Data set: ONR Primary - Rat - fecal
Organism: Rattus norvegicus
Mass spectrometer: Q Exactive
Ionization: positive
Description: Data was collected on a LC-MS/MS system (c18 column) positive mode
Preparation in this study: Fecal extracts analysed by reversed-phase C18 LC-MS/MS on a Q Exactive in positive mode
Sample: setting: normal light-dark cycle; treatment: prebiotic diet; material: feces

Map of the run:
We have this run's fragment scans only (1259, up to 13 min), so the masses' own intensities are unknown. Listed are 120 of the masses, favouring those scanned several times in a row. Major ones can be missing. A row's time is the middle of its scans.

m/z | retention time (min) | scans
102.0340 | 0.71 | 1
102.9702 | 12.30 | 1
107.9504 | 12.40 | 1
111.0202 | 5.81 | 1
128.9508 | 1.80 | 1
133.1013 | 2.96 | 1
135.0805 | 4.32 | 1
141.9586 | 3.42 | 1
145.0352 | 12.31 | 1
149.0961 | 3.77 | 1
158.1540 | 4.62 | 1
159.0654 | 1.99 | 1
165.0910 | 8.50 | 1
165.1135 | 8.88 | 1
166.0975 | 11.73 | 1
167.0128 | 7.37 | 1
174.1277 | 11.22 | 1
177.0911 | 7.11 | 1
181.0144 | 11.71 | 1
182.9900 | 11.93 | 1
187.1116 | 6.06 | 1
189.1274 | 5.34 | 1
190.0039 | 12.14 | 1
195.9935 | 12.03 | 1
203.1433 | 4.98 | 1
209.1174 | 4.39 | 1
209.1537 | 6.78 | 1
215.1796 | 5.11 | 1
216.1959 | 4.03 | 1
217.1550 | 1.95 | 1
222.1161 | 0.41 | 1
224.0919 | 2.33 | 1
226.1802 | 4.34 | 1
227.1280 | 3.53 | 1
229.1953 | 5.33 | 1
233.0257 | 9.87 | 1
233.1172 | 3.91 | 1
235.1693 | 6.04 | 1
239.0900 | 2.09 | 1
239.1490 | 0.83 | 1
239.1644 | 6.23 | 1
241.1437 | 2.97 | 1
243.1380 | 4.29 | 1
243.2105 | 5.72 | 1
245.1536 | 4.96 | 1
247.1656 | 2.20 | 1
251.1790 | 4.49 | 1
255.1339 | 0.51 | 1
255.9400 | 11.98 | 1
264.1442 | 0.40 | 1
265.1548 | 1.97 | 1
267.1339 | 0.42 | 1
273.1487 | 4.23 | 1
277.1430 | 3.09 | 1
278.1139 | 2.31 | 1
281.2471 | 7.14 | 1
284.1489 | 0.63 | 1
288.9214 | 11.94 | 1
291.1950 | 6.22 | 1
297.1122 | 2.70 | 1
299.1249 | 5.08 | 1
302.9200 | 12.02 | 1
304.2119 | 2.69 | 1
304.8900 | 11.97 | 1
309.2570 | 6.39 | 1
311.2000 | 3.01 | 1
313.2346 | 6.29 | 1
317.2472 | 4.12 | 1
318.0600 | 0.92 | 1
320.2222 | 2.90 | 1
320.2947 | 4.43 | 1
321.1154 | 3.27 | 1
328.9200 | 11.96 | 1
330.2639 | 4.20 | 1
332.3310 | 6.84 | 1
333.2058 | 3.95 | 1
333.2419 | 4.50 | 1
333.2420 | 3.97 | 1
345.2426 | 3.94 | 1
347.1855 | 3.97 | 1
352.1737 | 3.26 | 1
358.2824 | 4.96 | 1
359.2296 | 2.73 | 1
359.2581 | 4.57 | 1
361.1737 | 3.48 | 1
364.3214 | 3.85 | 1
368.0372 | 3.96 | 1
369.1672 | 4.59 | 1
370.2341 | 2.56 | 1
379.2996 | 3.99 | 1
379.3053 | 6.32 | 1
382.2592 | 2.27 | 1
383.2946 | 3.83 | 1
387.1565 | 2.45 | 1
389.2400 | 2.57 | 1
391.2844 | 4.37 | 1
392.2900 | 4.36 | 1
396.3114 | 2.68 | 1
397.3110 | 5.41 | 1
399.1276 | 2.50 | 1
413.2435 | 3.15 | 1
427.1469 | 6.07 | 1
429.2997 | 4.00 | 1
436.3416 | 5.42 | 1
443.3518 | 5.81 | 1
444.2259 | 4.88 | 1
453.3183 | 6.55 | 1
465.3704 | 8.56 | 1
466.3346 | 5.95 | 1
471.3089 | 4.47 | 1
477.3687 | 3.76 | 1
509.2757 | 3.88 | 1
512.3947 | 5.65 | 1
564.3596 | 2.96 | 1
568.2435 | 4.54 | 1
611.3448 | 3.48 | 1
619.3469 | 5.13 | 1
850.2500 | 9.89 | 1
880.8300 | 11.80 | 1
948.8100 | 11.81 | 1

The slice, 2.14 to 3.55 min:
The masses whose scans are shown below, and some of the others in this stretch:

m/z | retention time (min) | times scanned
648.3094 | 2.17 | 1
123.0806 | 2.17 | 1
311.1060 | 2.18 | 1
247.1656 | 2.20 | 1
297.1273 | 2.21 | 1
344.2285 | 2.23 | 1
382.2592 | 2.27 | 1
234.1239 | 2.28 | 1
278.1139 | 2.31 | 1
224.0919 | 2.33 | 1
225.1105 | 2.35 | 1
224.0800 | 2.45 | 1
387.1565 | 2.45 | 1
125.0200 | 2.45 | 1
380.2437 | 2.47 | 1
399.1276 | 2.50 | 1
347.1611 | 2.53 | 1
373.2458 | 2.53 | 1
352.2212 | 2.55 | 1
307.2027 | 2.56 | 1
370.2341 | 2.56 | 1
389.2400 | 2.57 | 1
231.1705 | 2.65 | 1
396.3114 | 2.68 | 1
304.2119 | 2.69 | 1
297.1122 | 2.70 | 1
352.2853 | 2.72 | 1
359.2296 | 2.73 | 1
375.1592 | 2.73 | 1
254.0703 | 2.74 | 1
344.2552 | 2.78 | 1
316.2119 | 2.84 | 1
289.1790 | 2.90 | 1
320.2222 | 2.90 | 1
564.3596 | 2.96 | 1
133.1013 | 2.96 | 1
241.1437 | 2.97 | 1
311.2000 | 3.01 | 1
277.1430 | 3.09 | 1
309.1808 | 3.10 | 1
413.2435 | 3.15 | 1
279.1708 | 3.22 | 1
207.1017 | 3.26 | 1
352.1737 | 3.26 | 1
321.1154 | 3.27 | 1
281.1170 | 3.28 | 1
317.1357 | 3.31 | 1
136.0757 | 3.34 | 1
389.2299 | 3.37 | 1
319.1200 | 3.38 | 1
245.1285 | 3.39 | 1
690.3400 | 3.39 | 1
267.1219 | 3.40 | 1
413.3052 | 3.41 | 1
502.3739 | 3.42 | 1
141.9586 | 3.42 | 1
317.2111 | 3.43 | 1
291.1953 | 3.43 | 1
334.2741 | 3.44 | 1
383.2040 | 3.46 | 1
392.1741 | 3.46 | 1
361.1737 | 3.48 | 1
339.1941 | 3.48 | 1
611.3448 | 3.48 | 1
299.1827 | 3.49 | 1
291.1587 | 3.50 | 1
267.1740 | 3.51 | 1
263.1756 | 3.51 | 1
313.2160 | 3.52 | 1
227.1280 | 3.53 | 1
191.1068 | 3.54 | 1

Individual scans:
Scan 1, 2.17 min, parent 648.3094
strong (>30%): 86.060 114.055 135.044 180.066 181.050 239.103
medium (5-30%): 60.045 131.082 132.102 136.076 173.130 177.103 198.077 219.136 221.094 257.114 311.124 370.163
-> Fragments with one fitting formula: 136.076 C8H10NO+, 132.102 C6H14NO2+, 114.055 C5H8NO2+, 86.060 C4H8NO+, 60.045 C2H6NO+.

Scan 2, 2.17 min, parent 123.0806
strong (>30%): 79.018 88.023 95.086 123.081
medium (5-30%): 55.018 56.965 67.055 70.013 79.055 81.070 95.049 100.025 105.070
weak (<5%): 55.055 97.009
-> Likely formula C8H10O ([M+H]+, ion C8H11O+). Estimated probability 0.94.
Fragment ions: 55.018: C3H3O+ loss of C5H8; 55.055: C4H7+ loss of C4H4O; 67.055: C5H7+ loss of C3H4O; 79.018: C5H3O+ loss of C3H8; 79.055: C6H7+ loss of C2H4O; 81.070: C6H9+ loss of C2H2O; 95.049: C6H7O+ loss of C2H4; 95.086: C7H11+ loss of CO; 105.070: C8H9+ loss of H2O; 123.081: C8H11O+ (precursor)

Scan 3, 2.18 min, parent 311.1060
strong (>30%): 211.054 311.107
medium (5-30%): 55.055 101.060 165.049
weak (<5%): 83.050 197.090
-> Mass differences fit C6H10O4 to 165.049. Candidate ion formulas, none certain: C14H19N2O4S+ 0.71. Top candidate: [M+H]+ of C14H18N2O4S. Assuming C14H19N2O4S+: assigned product ions: 211.054 C9H11N2O2S+, 165.049 C8H9N2S+, 101.060 C5H9O2+, 83.050 C5H7O+, 55.055 C4H7+.

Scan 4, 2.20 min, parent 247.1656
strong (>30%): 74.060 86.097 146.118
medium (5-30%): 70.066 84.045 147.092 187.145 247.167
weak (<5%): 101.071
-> Level 3: related to the [M+H]+ ion of Thr-Ile, CCC(C)C(NC(=O)C(N)C(C)O)C(=O)O, with +CH2 (+14.0157 Da). Ion C11H23N2O4+, neutral C11H22N2O4. The formula is firmer than the structure.
Fragment ions: 70.066: C4H8N+; 74.060: C3H8NO+; 84.045: C4H6NO+; 86.097: C5H12N+; 101.071: C4H9N2O+; 146.118: C7H16NO2+; 187.145: C9H19N2O2+ loss of C2H4O2; 247.167: C11H23N2O4+ (precursor)

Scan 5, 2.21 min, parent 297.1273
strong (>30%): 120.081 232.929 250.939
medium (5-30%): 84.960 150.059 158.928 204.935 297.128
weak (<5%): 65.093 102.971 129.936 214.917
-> [M+H]+ of C14H20N2O3S; a weak lead is H-Phe-Met-OH, CSCCC(NC(=O)C(N)Cc1ccccc1)C(=O)O or something close to it. Estimated probability 0.60. Likely class: Carboxylic acids and derivatives. A better scan would help confirm this.
Fragment ions: 120.081: C8H10N+; 150.059: C5H12NO2S+; 297.128: C14H21N2O3S+ (precursor)

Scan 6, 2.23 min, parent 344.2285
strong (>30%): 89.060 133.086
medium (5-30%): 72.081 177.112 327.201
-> Best structure, with high confidence: heptaethylene glycol, OCCOCCOCCOCCOCCOCCOCCO (C14H30O8, [M+NH4]+). Estimated probability 0.95. Likely class: Organooxygen compounds.
Fragment ions: 89.060: C4H9O2+ from *CCOCCO; 133.086: C6H13O3+ from *CCOCCOCCO; 177.112: C8H17O4+ from *CCOCCOCCOCCO; 327.201: C14H31O8+ loss of NH3
Chance of each structure for C14H30O8 [M+NH4]+: 95% heptaethylene glycol, OCCOCCOCCOCCOCCOCCOCCO; 5% not listed

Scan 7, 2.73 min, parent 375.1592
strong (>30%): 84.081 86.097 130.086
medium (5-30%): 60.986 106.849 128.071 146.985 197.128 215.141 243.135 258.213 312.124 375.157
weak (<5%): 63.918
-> Tentative composition C16H27N2O6S+. This ion alone may not settle the call. Estimated probability 0.59.
Fragment ions: 84.081: C5H10N+; 86.097: C5H12N+; 128.071: C6H10NO2+; 130.086: C6H12NO2+; 146.985: C3H3N2O3S+; 197.128: C10H17N2O2+; 215.141: C10H19N2O3+; 243.135: C11H19N2O4+; 375.157: C16H27N2O6S+ (precursor)

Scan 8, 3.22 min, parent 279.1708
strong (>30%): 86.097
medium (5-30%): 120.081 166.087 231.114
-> [M+H]+ of C15H22N2O3; probably H-Leu-Phe-OH, CC(C)CC(N)C(=O)NC(Cc1ccccc1)C(=O)O or a near isomer. Estimated probability 0.73. Likely class: Carboxylic acids and derivatives.
Fragment ions: 86.097: C5H12N+; 120.081: C8H10N+; 166.087: C9H12NO2+; 231.114: C13H15N2O2+
Chance of each structure for C15H22N2O3 [M+H]+: 26% H-Leu-Phe-OH, CC(C)CC(N)C(=O)NC(Cc1ccccc1)C(=O)O; 6% H-Ile-Phe, CCC(C)C(N)C(=O)NC(Cc1ccccc1)C(=O)O; 68% not listed

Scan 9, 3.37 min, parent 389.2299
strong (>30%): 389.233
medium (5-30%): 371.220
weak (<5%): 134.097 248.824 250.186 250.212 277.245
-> Likely formula C21H34O5 ([M+Na]+, ion C21H34NaO5+). Estimated probability 0.77.
Fragment ions: 371.220: C21H32NaO4+ loss of H2O; 389.233: C21H34NaO5+ (precursor)
Chance of each structure for C21H34O5 [M+Na]+: 30% Arbaprostil, CCCCCC(C)(O)C=CC1C(O)CC(=O)C1CC=CCCCC(=O)O; 70% not listed

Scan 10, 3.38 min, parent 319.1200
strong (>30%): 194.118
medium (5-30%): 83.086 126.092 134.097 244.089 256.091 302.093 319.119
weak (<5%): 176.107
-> Mass differences fit NH3 to 302.093. Candidate ion formulas, none certain: C17H20ClN2O2+ 0.83; C13H20N4NaO2S+ 0.16. Top candidate: [M+H]+ of C17H19ClN2O2. Assuming C17H20ClN2O2+: assigned ions: 302.093 C17H17ClNO2+, 244.089 C15H15ClN+, 194.118 C11H16NO2+, 176.107 C11H14NO+, 134.097 C9H12N+, 126.092 C7H12NO+, 83.086 C6H11+.

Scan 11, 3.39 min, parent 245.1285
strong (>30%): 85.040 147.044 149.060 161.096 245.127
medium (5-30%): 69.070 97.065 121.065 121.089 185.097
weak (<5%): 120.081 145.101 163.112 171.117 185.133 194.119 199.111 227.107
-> Likely formula C14H16N2O2 ([M+H]+, ion C14H17N2O2+). Estimated probability 0.85.
Fragment ions: 69.070: C5H9+; 85.040: C3H5N2O+; 97.065: C6H9O+; 120.081: C8H10N+; 121.065: C8H9O+; 121.089: C8H11N+•; 145.101: C11H13+; 147.044: C9H7O2+ loss of C5H10N2; 149.060: C9H9O2+ loss of C5H8N2; 161.096: C11H13O+ loss of C3H4N2O; 163.112: C11H15O+ loss of C3H2N2O; 171.117: C13H15+ loss of CH2N2O2; 185.097: C13H13O+ loss of CH4N2O; 245.127: C14H17N2O2+ (precursor)

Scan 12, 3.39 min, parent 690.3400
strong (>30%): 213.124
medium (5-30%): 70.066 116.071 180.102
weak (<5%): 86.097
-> Likely formula C30H51N5O11S ([M+H]+, ion C30H52N5O11S+). A better scan would help confirm this. Estimated probability 0.83.
Fragment ions: 70.066: C4H8N+; 86.097: C5H12N+; 116.071: C5H10NO2+; 180.102: C10H14NO2+; 213.124: C10H17N2O3+
Chance of each structure for C30H51N5O11S [M+H]+: 16% CSCCC(NCC(=O)C(O)C(O)C(O)CO)C(=O)NC(C)C(=O)NC(CC(C)C)C(=O)N1CCCC1C(=O)N1CCCC1C(=O)O (in silico); 84% not listed

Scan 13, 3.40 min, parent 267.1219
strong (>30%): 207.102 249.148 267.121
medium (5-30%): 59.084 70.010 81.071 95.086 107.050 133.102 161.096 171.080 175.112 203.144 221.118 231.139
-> Mass differences fit CH2O2 to 221.118, C2H4O2 to 207.102. Fragments with one fitting formula: 133.102 C10H13+, 107.050 C7H7O+, 95.086 C7H11+, 81.071 C6H9+.

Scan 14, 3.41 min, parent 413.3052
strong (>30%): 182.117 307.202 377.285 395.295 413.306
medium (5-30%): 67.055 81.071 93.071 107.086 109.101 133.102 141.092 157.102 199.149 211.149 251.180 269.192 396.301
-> Likely formula C27H44O5 ([M+H-2H2O]+, ion C27H41O3+). Estimated probability 0.75. Likely class: Steroids and steroid derivatives.
Fragment ions: 67.055: C5H7+; 81.071: C6H9+; 93.071: C7H9+; 107.086: C8H11+; 109.101: C8H13+; 133.102: C10H13+; 141.092: C8H13O2+; 157.102: C12H13+; 199.149: C15H19+; 211.149: C16H19+; 251.180: C19H23+; 269.192: C19H25O+; 377.285: C27H37O+ loss of 2 H2O; 395.295: C27H39O2+ loss of H2O; 413.306: C27H41O3+ (precursor)

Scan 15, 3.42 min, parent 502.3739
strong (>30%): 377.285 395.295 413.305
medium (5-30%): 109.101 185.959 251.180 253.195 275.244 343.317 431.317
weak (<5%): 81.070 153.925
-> Likely formula C27H48O7 ([M+NH4]+, ion C27H52NO7+). Some main peaks are unassigned, so the spectrum may be mixed.

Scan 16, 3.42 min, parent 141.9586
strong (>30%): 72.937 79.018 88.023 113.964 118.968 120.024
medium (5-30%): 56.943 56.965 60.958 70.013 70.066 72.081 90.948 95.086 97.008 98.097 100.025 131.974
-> Likely inorganic or metal-containing ion. A better scan would help confirm this. Estimated probability 0.78.

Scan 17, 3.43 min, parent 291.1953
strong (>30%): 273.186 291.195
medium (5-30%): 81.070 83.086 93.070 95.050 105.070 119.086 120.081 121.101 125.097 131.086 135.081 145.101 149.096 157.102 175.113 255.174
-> Mass differences fit H2O to 273.186, 2 H2O to 255.174. Fragments with one fitting formula: 157.102 C12H13+, 145.101 C11H13+, 135.081 C9H11O+, 131.086 C10H11+, 125.097 C8H13O+, 121.101 C9H13+, 119.086 C9H11+, 105.070 C8H9+, 95.050 C6H7O+, 93.070 C7H9+, 83.086 C6H11+, 81.070 C6H9+.

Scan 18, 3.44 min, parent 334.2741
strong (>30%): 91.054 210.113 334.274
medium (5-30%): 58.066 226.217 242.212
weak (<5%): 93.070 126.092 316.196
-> Likely formula C21H36NO2 ([M]+, ion C21H36NO2+). Estimated probability 0.96.
Fragment ions: 58.066: C3H8N+; 91.054: C7H7+; 93.070: C7H9+; 126.092: C7H12NO+; 226.217: C14H28NO+; 242.212: C14H28NO2+ loss of C7H8; 334.274: C21H36NO2+ (precursor)
Chance of each structure for C21H36NO2 [M]+: 22% C[N+](C)(CCCCCCCCCCCC(=O)O)Cc1ccccc1 (in silico); 78% not listed

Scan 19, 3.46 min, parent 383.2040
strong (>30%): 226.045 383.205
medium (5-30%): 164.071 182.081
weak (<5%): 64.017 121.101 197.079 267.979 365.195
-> Tentative composition C18H32NaO7+. A better scan would help confirm this. Estimated probability 0.70.
Fragment ions: 121.101: C9H13+; 197.079: C8H14NaO4+; 365.195: C18H30NaO6+ loss of H2O; 383.205: C18H32NaO7+ (precursor)

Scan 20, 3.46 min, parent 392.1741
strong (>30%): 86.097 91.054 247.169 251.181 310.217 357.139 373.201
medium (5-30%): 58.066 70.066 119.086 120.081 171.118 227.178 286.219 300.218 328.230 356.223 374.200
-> Tentative composition C17H30NO7S+. This ion alone may not settle the call. Estimated probability 0.61.
Fragment ions: 58.066: C3H8N+; 70.066: C4H8N+; 86.097: C5H12N+; 91.054: C7H7+; 119.086: C9H11+; 120.081: C8H10N+; 247.169: C16H23O2+; 300.218: C16H30NO4+ loss of CO3S; 357.139: C17H25O6S+ loss of H2O + NH3

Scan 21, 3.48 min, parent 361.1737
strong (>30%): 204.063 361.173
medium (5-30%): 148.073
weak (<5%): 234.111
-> Tentative composition C17H26N2NaO5+. A better scan would help confirm this. Estimated probability 0.85.
Fragment ions: 148.073: C7H11NNaO+; 204.063: C9H11NNaO3+; 234.111: C11H17NNaO3+; 361.173: C17H26N2NaO5+ (precursor)

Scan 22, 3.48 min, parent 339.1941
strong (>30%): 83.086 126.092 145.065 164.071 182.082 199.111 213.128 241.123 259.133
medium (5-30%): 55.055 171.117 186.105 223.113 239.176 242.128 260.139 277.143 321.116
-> Fragments with one fitting formula: 171.117 C13H15+, 126.092 C7H12NO+, 83.086 C6H11+, 55.055 C4H7+.

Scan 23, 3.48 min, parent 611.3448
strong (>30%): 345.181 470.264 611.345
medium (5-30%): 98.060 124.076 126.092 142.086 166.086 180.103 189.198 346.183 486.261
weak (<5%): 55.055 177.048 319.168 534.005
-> Likely formula C33H46N4O7 ([M+H]+, ion C33H47N4O7+). Estimated probability 0.87. Likely class: Tetrapyrroles and derivatives.
Fragment ions: 55.055: C4H7+; 98.060: C5H8NO+; 124.076: C7H10NO+; 126.092: C7H12NO+; 142.086: C7H12NO2+; 166.086: C9H12NO2+; 180.103: C10H14NO2+; 345.181: C19H25N2O4+; 470.264: C26H36N3O5+; 486.261: C26H36N3O6+; 611.345: C33H47N4O7+ (precursor)
Chance of each structure for C33H46N4O7 [M+H]+: 9% CCC1C(C=C2NC(Cc3[nH]c(CC4NC(=O)C(C(C)O)=C4C)c(C)c3CCC(=O)O)=C(CCC(=O)O)C2C)NC(=O)C1C; 7% CCC1C(CC2=NC(Cc3[nH]c(CC4NC(=O)C(CCO)=C4C)c(C)c3CCC(=O)O)C(CCC(=O)O)=C2C)NC(=O)C1C (in silico); 4% CCC1=C(C)C(Cc2[nH]c(Cc3[nH]c(CC4NC(=O)C(C)C4CCO)c(C)c3CCC(=O)O)c(CCC(=O)O)c2C)NC1=O (in silico); 80% not listed

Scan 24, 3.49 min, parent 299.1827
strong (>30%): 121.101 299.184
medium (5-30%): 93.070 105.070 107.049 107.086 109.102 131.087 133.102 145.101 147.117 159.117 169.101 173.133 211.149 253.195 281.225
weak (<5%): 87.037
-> Candidate ion formulas, none certain: C20H27S+ 0.71. Assuming C20H27S+: assigned ions: 253.195 C19H25+, 211.149 C16H19+, 173.133 C13H17+, 169.101 C13H13+, 159.117 C12H15+, 147.117 C11H15+, 145.101 C11H13+, 133.102 C10H13+, 131.087 C10H11+, 121.101 C9H13+, 109.102 C8H13+, 107.086 C8H11+, 105.070 C8H9+, 93.070 C7H9+.

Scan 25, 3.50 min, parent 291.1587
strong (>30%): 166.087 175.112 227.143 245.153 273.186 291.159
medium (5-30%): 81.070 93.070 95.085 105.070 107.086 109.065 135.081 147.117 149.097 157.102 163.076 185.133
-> Tentative composition C17H23O4+. Estimated probability 0.72.
Fragment ions: 81.070: C6H9+; 93.070: C7H9+; 95.085: C7H11+; 105.070: C8H9+; 107.086: C8H11+; 109.065: C7H9O+; 135.081: C9H11O+; 147.117: C11H15+; 149.097: C10H13O+; 157.102: C12H13+; 163.076: C10H11O2+; 175.112: C12H15O+; 185.133: C14H17+; 227.143: C16H19O+ loss of CH2O2 + H2O; 245.153: C16H21O2+ loss of CH2O2; 291.159: C17H23O4+ (precursor)

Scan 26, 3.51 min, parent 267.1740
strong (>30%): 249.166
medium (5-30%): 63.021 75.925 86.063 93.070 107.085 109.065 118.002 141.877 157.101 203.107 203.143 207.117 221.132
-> Mass differences fit C2H6O to 221.132. Fragments with one fitting formula: 157.101 C12H13+, 109.065 C7H9O+, 107.085 C8H11+, 93.070 C7H9+.

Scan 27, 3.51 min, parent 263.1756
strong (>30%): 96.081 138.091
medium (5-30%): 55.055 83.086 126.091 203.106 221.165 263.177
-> Tentative composition C15H23N2O2+. Estimated probability 0.58.
Fragment ions: 55.055: C4H7+; 83.086: C6H11+; 96.081: C6H10N+; 126.091: C7H12NO+; 138.091: C8H12NO+; 203.106: C13H15O2+ loss of C2H8N2; 221.165: C13H21N2O+ loss of C2H2O; 263.177: C15H23N2O2+ (precursor)

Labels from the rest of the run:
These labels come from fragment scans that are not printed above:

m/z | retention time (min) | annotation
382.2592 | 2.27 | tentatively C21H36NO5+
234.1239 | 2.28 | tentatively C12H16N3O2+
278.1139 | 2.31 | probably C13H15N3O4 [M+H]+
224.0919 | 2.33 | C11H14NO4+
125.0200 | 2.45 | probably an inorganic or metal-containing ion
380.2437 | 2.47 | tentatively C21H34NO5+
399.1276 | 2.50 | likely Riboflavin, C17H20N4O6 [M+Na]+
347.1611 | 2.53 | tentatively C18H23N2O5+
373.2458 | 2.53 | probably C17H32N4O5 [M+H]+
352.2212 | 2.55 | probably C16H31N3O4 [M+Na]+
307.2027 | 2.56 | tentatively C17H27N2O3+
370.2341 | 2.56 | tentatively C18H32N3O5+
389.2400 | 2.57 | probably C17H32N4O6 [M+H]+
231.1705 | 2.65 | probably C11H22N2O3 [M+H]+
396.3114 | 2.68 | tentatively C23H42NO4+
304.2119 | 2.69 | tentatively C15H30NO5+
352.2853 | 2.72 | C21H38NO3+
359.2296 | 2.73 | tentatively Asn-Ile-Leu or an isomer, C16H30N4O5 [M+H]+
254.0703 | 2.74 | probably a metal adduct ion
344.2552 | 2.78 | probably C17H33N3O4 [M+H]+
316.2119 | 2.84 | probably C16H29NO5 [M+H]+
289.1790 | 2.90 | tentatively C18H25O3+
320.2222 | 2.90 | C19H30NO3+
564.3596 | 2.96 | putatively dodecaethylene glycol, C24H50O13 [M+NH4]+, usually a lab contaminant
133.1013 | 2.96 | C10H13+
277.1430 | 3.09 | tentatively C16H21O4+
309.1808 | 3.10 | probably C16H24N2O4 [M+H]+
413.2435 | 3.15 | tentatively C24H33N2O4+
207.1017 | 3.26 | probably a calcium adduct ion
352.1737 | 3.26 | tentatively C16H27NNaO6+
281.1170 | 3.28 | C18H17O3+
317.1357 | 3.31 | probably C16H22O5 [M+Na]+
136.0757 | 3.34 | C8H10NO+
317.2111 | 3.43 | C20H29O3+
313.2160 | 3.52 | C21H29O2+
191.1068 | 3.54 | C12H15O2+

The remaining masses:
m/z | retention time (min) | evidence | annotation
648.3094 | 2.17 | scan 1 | no label
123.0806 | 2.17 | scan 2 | probably C8H10O [M+H]+
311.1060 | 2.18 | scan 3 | no label
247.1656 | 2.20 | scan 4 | probably C11H22N2O4 [M+H]+
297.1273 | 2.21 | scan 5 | tentatively H-Phe-Met-OH or an isomer, C14H20N2O3S [M+H]+
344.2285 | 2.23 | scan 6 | heptaethylene glycol, C14H30O8 [M+NH4]+, usually a lab contaminant
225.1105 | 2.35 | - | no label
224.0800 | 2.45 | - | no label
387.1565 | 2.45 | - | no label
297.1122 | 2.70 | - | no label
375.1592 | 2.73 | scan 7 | tentatively C16H27N2O6S+
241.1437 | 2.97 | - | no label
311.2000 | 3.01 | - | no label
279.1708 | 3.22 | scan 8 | likely H-Leu-Phe-OH or an isomer, C15H22N2O3 [M+H]+
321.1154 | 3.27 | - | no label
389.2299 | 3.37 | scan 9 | probably C21H34O5 [M+Na]+
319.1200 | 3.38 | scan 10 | no label
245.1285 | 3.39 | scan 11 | probably C14H16N2O2 [M+H]+
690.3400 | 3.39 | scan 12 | probably C30H51N5O11S [M+H]+
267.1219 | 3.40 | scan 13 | no label
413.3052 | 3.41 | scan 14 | probably C27H44O5 [M+H-2H2O]+
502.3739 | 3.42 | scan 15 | probably C27H48O7 [M+NH4]+ (the spectrum may be mixed)
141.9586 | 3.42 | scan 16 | probably an inorganic or metal-containing ion
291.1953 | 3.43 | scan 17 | no label
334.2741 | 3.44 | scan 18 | probably C21H36NO2 [M]+
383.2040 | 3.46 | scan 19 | tentatively C18H32NaO7+
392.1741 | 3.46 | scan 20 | tentatively C17H30NO7S+
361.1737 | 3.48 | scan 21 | tentatively C17H26N2NaO5+
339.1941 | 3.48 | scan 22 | no label
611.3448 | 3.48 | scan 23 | probably C33H46N4O7 [M+H]+
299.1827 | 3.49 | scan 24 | no label
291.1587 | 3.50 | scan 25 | tentatively C17H23O4+
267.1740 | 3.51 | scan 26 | no label
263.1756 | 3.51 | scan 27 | tentatively C15H23N2O2+
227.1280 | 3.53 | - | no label